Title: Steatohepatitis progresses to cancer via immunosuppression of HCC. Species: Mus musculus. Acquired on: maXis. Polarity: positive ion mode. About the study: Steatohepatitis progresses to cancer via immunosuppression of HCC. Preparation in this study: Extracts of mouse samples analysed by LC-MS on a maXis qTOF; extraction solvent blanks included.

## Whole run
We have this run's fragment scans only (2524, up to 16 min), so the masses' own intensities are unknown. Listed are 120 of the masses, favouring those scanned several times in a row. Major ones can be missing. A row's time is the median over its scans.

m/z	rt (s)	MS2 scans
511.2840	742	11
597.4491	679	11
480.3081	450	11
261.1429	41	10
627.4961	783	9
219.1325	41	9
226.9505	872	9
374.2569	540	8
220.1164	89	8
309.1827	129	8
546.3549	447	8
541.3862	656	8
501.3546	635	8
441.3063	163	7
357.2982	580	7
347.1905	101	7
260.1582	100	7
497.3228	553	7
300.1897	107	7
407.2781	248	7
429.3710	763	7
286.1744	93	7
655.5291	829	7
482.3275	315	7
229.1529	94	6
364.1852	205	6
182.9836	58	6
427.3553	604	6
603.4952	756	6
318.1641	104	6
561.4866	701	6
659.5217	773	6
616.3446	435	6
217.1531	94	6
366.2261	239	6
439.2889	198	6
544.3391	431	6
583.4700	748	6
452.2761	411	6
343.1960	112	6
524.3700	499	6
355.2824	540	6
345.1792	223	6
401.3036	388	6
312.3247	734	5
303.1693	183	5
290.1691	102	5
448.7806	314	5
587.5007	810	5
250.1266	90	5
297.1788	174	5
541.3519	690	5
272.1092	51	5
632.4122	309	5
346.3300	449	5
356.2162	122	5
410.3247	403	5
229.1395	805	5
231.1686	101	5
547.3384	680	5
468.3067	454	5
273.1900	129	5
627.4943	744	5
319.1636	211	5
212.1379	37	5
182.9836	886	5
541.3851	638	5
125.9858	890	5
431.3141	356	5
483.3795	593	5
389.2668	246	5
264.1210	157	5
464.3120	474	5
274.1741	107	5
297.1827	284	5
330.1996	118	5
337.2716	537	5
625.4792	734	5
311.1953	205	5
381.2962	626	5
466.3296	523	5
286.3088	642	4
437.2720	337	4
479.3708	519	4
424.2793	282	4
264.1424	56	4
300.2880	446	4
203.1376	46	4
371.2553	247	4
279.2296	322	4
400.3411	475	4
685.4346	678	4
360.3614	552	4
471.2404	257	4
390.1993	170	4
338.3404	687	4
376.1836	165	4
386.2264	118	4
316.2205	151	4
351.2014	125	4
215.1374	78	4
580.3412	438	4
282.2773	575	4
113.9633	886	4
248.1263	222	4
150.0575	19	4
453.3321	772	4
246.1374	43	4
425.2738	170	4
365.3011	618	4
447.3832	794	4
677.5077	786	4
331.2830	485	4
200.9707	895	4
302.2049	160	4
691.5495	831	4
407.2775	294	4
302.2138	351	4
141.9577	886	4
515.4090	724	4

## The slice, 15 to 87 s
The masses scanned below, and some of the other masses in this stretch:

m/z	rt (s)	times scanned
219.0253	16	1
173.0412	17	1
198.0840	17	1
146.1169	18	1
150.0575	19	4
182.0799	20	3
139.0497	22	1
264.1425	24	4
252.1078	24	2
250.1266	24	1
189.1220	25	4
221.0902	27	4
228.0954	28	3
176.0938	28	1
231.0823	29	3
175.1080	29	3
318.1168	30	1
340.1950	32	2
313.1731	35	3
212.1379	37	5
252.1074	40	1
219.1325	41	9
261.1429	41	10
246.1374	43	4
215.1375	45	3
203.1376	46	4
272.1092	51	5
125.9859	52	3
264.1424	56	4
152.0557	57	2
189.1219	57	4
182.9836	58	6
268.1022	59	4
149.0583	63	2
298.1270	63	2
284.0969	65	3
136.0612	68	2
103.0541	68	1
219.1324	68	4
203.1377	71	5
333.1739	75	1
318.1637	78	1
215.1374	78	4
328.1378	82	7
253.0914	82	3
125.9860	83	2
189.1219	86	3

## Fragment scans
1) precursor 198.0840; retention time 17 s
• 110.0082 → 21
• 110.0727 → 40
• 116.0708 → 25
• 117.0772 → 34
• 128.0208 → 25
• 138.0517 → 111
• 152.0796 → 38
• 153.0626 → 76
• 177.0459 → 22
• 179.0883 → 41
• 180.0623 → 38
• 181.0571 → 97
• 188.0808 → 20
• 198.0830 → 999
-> Composition C6H13N3NaO3+; not identified further. Confidence 0.99. Likely class: Carboxylic acids and derivatives.
Structure candidates for C6H13N3O3 [M+Na]+, most likely first:
  0.26 Citrulline, NC(=O)NCCCC(N)C(=O)O
  0.74 not listed
Assigned peaks:
  m/z 116.0708 C5H10NO2+ (loss of CH3N2NaO)
  m/z 138.0517 C5H9NNaO2+ (loss of CH4N2O)
  m/z 152.0796 C5H11N3NaO+ (loss of CH2O2)
  m/z 153.0626 C5H10N2NaO2+ (loss of CH3NO)
  m/z 181.0571 C6H10N2NaO3+ (loss of NH3)
  m/z 198.0830 C6H13N3NaO3+ precursor

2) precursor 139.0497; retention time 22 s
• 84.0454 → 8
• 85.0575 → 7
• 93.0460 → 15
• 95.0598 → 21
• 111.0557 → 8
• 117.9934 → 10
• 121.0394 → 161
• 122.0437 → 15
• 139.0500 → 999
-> Putatively Urocanic acid (C6H6N2O2, [M+H]+): [nH]1cnc(C=CC(=O)O)c1.
Assigned peaks:
  m/z 95.0598 C5H7N2+ (loss of CO2)
  m/z 121.0394 C6H5N2O+ (loss of H2O)
  m/z 139.0500 C6H7N2O2+ precursor

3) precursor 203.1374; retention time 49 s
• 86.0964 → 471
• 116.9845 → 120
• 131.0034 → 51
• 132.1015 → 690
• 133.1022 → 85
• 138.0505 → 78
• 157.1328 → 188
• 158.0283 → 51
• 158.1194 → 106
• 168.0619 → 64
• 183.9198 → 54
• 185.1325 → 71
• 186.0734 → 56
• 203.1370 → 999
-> Ion C9H19N2O3+, likely [M+H]+ of C9H18N2O3; structure open. Confidence 0.97. Likely class: Carboxylic acids and derivatives.
Assigned peaks:
  m/z 86.0964 C5H12N+ (loss of C4H7NO3)
  m/z 132.1015 C6H14NO2+ (loss of C3H5NO)
  m/z 157.1328 C8H17N2O+ (loss of CH2O2)
  m/z 203.1370 C9H19N2O3+ precursor

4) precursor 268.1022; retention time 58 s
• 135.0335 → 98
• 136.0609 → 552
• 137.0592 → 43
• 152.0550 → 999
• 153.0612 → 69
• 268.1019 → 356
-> Ion C10H14N5O4+, likely [M+H]+ of C10H13N5O4; structure open. Confidence 0.95. Likely class: Purine nucleosides.
Structure candidates for C10H13N5O4 [M+H]+, most likely first:
  0.20 2'-Deoxyguanosine, N=c1nc(O)c2ncn(C3CC(O)C(CO)O3)c2[nH]1
  0.04 O=c1[nH]c(NC2CC(O)C(CO)O2)nc2nc[nH]c12
  0.76 not listed
Assigned peaks:
  m/z 136.0609 C5H6N5+ (loss of C5H8O4)
  m/z 152.0550 C5H6N5O+ (loss of C5H8O3)
  m/z 268.1019 C10H14N5O4+ precursor

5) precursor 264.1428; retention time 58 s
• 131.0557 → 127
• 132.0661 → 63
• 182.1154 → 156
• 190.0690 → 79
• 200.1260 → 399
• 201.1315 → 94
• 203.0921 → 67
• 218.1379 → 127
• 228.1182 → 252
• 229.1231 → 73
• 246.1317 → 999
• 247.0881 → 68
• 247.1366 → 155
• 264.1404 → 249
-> Ion C11H22NO6+, likely [M+H]+ of C11H21NO6; structure open. Confidence 0.92. Likely class: Carboxylic acids and derivatives. This scan alone may not settle the call.
Structure candidates for C11H21NO6 [M+H]+, most likely first:
  0.17 CC(C)CC(NCC(=O)C(O)C(O)CO)C(=O)O
  0.05 CC(C)CC(NCC1(O)OCC(O)C1O)C(=O)O (in silico)
  0.78 not listed
Assigned peaks:
  m/z 182.1154 C10H16NO2+
  m/z 190.0690 C7H12NO5+ (loss of C4H10O)
  m/z 200.1260 C10H18NO3+ (loss of CH2O2 + H2O)
  m/z 218.1379 C10H20NO4+ (loss of CH2O2)
  m/z 246.1317 C11H20NO5+ (loss of H2O)
  m/z 264.1404 C11H22NO6+ precursor

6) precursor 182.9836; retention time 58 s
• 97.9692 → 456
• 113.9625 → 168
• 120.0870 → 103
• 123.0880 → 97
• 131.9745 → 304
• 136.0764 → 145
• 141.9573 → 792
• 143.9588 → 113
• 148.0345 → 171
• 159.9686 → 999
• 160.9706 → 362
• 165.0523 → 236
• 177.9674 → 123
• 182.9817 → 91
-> Likely inorganic or metal-containing ion. Confidence 0.80.

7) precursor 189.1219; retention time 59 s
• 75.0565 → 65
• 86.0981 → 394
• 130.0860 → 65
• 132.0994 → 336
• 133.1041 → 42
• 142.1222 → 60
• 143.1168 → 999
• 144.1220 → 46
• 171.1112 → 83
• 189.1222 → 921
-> Likely Gly-Leu, CC(C)CC(NC(=O)CN)C(=O)O or a close isomer (C8H16N2O3, [M+H]+). Confidence 0.75. Likely class: Carboxylic acids and derivatives. This scan alone may not settle the call.
Assigned peaks:
  m/z 130.0860 C6H12NO2+ (loss of C2H5NO)
  m/z 143.1168 C7H15N2O+ (loss of CH2O2)
  m/z 171.1112 C8H15N2O2+ (loss of H2O)
  m/z 189.1222 C8H17N2O3+ precursor

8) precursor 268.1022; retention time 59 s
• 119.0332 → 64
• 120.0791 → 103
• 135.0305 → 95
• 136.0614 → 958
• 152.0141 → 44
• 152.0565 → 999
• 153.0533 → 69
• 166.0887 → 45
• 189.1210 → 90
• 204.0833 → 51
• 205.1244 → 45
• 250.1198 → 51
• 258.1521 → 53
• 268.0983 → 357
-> Likely Adenosine, Nc1ncnc2c1ncn2C1OC(CO)C(O)C1O or a close isomer (C10H13N5O4, [M+H]+). Confidence 0.78.
Structure candidates for C10H13N5O4 [M+H]+, most likely first:
  0.39 Adenosine, Nc1ncnc2c1ncn2C1OC(CO)C(O)C1O
  0.61 not listed
Assigned peaks:
  m/z 119.0332 C4H7O4+ (loss of C6H7N5)
  m/z 120.0791 C8H10N+ (loss of C2H4N4O4)
  m/z 136.0614 C5H6N5+ (loss of C5H8O4)
  m/z 152.0565 C5H6N5O+ (loss of C5H8O3)

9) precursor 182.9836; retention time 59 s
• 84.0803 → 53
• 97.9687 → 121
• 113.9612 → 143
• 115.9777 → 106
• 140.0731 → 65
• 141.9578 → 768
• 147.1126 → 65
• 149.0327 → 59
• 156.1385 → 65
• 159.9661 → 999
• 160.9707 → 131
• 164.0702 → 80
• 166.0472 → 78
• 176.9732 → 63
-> Likely inorganic or metal-containing ion. Confidence 0.80.

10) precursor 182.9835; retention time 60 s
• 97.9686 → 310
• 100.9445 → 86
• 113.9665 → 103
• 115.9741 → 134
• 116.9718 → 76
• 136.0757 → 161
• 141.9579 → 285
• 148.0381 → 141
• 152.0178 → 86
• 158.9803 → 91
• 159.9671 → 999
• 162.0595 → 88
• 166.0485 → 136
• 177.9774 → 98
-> Likely inorganic or metal-containing ion. Confidence 0.80.

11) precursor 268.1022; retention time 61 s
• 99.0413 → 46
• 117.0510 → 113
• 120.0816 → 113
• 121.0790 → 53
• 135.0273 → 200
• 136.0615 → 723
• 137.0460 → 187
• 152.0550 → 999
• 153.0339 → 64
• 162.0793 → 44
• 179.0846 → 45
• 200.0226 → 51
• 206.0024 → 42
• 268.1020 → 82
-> Likely Adenosine, Nc1ncnc2c1ncn2C1OC(CO)C(O)C1O or a close isomer (C10H13N5O4, [M+H]+). Confidence 0.77.
Structure candidates for C10H13N5O4 [M+H]+, most likely first:
  0.38 Adenosine, Nc1ncnc2c1ncn2C1OC(CO)C(O)C1O
  0.62 not listed
Assigned peaks:
  m/z 136.0615 C5H6N5+ (loss of C5H8O4)
  m/z 137.0460 C5H5N4O+ (loss of C5H9NO3)
  m/z 152.0550 C5H6N5O+ (loss of C5H8O3)
  m/z 268.1020 C10H14N5O4+ precursor

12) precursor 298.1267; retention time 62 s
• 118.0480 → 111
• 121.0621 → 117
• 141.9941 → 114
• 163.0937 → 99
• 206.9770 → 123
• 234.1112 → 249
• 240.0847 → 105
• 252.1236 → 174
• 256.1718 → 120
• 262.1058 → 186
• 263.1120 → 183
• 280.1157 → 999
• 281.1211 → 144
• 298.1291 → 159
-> Composition C14H20NO6+; not identified further. Confidence 0.92.
Assigned peaks:
  m/z 234.1112 C13H16NO3+ (loss of CH2O2 + H2O)
  m/z 240.0847 C11H14NO5+ (loss of C3H6O)
  m/z 252.1236 C13H18NO4+ (loss of CH2O2)
  m/z 262.1058 C14H16NO4+ (loss of 2 H2O)
  m/z 263.1120 C14H17NO4+•
  m/z 280.1157 C14H18NO5+ (loss of H2O)
  m/z 298.1291 C14H20NO6+ precursor

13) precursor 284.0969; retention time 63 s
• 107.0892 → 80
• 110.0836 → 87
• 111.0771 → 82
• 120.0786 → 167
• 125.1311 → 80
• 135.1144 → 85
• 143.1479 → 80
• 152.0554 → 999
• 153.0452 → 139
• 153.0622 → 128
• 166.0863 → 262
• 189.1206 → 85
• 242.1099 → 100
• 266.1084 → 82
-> Best ion formula, uncertain: C10H14N5O5+. Confidence 0.68.
Structure candidates for C10H13N5O5 [M+H]+, most likely first:
  0.22 Guanosine, Nc1nc2c(ncn2C2OC(CO)C(O)C2O)c(=O)[nH]1
  0.78 not listed
Assigned peaks:
  m/z 152.0554 C5H6N5O+ (loss of C5H8O4)

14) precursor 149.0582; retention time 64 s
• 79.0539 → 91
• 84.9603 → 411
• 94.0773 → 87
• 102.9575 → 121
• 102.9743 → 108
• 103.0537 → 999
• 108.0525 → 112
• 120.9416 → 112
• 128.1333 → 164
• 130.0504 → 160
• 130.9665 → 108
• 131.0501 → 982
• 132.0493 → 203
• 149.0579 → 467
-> Ion C9H9O2+, likely [M+H]+ of C9H8O2; structure open.

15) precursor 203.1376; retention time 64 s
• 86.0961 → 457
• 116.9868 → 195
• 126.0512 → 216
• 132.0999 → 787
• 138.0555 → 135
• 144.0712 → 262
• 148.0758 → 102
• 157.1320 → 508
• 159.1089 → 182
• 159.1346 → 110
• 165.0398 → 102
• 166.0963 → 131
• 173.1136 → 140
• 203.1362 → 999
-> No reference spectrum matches. No formula scored well. Precursor loses CH2O2 to 157.1320. By mass alone: 86.0961 C5H12N+. Often a marker: 86.0961 (leucine or isoleucine immonium); isomers are possible.

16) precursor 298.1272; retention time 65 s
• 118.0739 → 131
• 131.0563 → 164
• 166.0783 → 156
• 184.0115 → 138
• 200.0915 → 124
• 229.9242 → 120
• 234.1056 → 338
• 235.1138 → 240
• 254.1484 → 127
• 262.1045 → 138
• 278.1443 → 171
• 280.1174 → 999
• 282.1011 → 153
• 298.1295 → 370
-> Best ion formula, uncertain: C14H20NO6+. Some main peaks are unassigned, so the spectrum may be mixed.

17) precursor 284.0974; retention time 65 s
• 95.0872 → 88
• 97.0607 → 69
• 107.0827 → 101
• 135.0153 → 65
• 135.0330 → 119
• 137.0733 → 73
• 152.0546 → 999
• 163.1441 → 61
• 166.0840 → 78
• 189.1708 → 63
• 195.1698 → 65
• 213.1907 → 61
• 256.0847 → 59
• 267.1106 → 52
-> Best ion formula, uncertain: C10H14N5O5+. Confidence 0.59.
Assigned peaks:
  m/z 152.0546 C4H10NO5+ (loss of C6H4N4)

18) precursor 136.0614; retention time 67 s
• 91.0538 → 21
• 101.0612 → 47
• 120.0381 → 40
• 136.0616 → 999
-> Best ion formula, uncertain: C5H6N5+.

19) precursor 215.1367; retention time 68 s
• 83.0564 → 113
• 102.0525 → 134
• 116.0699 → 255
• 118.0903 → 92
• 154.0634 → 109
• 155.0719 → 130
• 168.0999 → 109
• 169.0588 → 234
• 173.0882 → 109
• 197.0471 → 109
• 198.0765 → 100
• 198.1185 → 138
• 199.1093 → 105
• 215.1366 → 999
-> Best ion formula, uncertain: C10H19N2O3+. This scan alone may not settle the call.

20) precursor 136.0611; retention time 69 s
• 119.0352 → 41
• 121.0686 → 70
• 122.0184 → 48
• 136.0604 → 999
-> Composition C5H6N5+; not identified further.

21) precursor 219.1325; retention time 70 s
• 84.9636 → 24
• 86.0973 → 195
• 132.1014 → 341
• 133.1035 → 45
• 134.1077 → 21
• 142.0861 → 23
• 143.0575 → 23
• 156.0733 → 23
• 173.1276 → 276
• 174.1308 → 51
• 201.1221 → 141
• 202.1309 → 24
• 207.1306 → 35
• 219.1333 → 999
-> [M+H]+ of C9H18N2O4; a weak lead is Serylleucine, CC(C)CC(NC(=O)C(N)CO)C(=O)O or something close to it. Confidence 0.67. Likely class: Carboxylic acids and derivatives.
Assigned peaks:
  m/z 132.1014 C6H14NO2+ (loss of C3H5NO2)
  m/z 142.0861 C7H12NO2+ (loss of C2H7NO2)
  m/z 173.1276 C8H17N2O2+ (loss of CH2O2)
  m/z 201.1221 C9H17N2O3+ (loss of H2O)
  m/z 219.1333 C9H19N2O4+ precursor

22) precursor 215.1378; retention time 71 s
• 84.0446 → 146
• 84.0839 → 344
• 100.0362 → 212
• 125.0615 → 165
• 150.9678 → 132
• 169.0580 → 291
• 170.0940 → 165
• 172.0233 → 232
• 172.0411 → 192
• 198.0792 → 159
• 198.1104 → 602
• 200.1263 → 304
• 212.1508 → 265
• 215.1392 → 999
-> Ion C10H19N2O3+, likely [M+H]+ of C10H18N2O3; structure open.

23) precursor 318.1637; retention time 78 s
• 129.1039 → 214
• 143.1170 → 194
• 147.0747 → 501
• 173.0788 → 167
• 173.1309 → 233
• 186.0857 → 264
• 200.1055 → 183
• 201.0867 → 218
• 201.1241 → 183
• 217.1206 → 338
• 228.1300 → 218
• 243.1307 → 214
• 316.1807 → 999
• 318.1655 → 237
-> Best ion formula, uncertain: C13H24N3O6+. This scan alone may not settle the call.

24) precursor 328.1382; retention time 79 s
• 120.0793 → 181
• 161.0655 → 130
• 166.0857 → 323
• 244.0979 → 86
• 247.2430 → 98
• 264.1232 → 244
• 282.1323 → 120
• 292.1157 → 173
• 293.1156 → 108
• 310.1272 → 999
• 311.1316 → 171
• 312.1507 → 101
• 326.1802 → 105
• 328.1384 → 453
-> Ion C15H22NO7+, likely [M+H]+ of C15H21NO7; structure open. Confidence 0.85.
Structure candidates for C15H21NO7 [M+H]+, most likely first:
  0.15 O=CC(NC(Cc1ccccc1)C(=O)O)C(O)C(O)C(O)CO
  0.85 not listed
Assigned peaks:
  m/z 120.0793 C8H10N+
  m/z 166.0857 C9H12NO2+ (loss of C6H10O5)
  m/z 264.1232 C14H18NO4+ (loss of CH2O2 + H2O)
  m/z 282.1323 C14H20NO5+ (loss of CH2O2)
  m/z 292.1157 C15H18NO5+ (loss of 2 H2O)
  m/z 310.1272 C15H20NO6+ (loss of H2O)
  m/z 328.1384 C15H22NO7+ precursor

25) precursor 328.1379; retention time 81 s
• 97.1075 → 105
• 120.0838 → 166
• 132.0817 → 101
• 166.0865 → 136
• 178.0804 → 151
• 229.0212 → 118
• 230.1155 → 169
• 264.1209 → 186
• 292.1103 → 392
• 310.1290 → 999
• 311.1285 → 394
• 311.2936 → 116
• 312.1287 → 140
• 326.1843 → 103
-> Ion C15H22NO7+, likely [M+H]+ of C15H21NO7; structure open.

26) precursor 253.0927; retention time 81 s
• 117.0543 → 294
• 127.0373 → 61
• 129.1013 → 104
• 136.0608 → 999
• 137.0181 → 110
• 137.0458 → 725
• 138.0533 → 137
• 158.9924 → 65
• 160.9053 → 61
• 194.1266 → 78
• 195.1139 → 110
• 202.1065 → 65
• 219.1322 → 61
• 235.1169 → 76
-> Appears at about the same time as scan 22, and together they fit one molecule, C10H18N2O3, as [M+H]+ there and [M+K]+ here. Without that clue: Best ion formula, uncertain: C10H13N4O4+. Confidence 0.68.
Structure candidates for C10H12N4O4 [M+H]+, most likely first:
  0.19 Deoxyinosine, O=c1[nH]cnc2c1ncn2C1CC(O)C(CO)O1
  0.04 O=c1[nH]cnc2c1ncn2C1OC(CO)CC1O
  0.77 not listed
Assigned peaks:
  m/z 117.0543 C5H9O3+ (loss of C5H4N4O)
  m/z 136.0608 C4H10NO4+ (loss of C6H3N3)
  m/z 137.0458 C5H5N4O+ (loss of C5H8O3)

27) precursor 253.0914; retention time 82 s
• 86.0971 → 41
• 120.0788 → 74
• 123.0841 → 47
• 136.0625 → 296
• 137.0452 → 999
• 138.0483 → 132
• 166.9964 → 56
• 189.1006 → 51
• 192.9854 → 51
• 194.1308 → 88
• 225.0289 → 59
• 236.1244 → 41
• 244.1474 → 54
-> Appears at about the same time as scan 22, and the two masses fit one molecule, C10H18N2O3, as [M+H]+ there and [M+K]+ here. From this scan alone: Ion C10H13N4O4+, likely [M+H]+ of C10H12N4O4; structure open. This scan alone may not settle the call. Confidence 0.93.
Structure candidates for C10H12N4O4 [M+H]+, most likely first:
  0.14 Deoxyinosine, O=c1[nH]cnc2c1ncn2C1CC(O)C(CO)O1
  0.86 not listed
Assigned peaks:
  m/z 136.0625 C7H8N2O+•
  m/z 137.0452 C5H5N4O+ (loss of C5H8O3)

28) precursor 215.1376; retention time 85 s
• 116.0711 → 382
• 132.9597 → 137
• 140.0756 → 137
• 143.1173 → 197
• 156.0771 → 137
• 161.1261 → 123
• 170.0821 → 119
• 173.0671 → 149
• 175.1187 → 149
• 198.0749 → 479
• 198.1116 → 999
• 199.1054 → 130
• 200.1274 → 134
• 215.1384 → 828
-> Ion C10H19N2O3+, likely [M+H]+ of C10H18N2O3; structure open. Confidence 0.82.
Assigned peaks:
  m/z 116.0711 C5H10NO2+ (loss of C5H9NO)
  m/z 143.1173 C7H15N2O+ (loss of C3H4O2)
  m/z 198.1116 C10H16NO3+ (loss of NH3)
  m/z 199.1054 C9H15N2O3+ (loss of CH4)
  m/z 215.1384 C10H19N2O3+ precursor

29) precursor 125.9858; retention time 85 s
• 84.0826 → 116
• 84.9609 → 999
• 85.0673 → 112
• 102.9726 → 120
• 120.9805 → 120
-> Likely inorganic or metal-containing ion. Confidence 0.80.

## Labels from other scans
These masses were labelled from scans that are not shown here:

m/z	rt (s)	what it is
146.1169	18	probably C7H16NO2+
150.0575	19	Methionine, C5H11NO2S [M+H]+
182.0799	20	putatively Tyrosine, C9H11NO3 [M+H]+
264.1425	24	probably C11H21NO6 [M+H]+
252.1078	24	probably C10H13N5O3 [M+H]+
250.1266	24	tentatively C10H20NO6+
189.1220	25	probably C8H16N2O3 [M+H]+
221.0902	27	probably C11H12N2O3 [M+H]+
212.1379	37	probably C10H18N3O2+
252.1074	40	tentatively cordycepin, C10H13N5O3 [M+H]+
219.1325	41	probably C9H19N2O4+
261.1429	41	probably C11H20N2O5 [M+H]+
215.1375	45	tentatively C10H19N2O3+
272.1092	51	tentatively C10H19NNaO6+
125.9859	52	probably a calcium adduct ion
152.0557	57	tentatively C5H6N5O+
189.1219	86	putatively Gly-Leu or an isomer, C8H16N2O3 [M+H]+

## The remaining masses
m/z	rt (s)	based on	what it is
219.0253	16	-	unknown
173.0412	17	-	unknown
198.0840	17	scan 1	C6H13N3NaO3+
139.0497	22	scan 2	putatively Urocanic acid, C6H6N2O2 [M+H]+
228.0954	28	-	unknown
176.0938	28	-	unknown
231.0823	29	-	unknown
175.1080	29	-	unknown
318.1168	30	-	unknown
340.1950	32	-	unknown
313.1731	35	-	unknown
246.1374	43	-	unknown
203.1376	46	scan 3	probably C9H18N2O3 [M+H]+
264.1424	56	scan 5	probably C11H21NO6 [M+H]+
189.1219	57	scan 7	likely Gly-Leu or an isomer, C8H16N2O3 [M+H]+
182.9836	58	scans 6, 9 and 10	probably an inorganic or metal-containing ion
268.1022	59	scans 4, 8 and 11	likely Adenosine or an isomer, C10H13N5O4 [M+H]+
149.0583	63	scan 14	probably C9H8O2 [M+H]+
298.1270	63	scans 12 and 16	C14H20NO6+
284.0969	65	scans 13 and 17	tentatively C10H14N5O5+
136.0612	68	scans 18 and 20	tentatively C5H6N5+
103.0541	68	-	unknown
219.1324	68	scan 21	tentatively Serylleucine or an isomer, C9H18N2O4 [M+H]+
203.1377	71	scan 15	unknown
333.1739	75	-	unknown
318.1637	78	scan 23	tentatively C13H24N3O6+
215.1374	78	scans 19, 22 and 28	probably C10H18N2O3 [M+H]+
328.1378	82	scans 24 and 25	probably C15H21NO7 [M+H]+
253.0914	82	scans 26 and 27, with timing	probably C10H12N4O4 [M+H]+, though it may just be [M+K]+ of the molecule that gives 215.1374 (C10H18N2O3)
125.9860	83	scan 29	probably an inorganic or metal-containing ion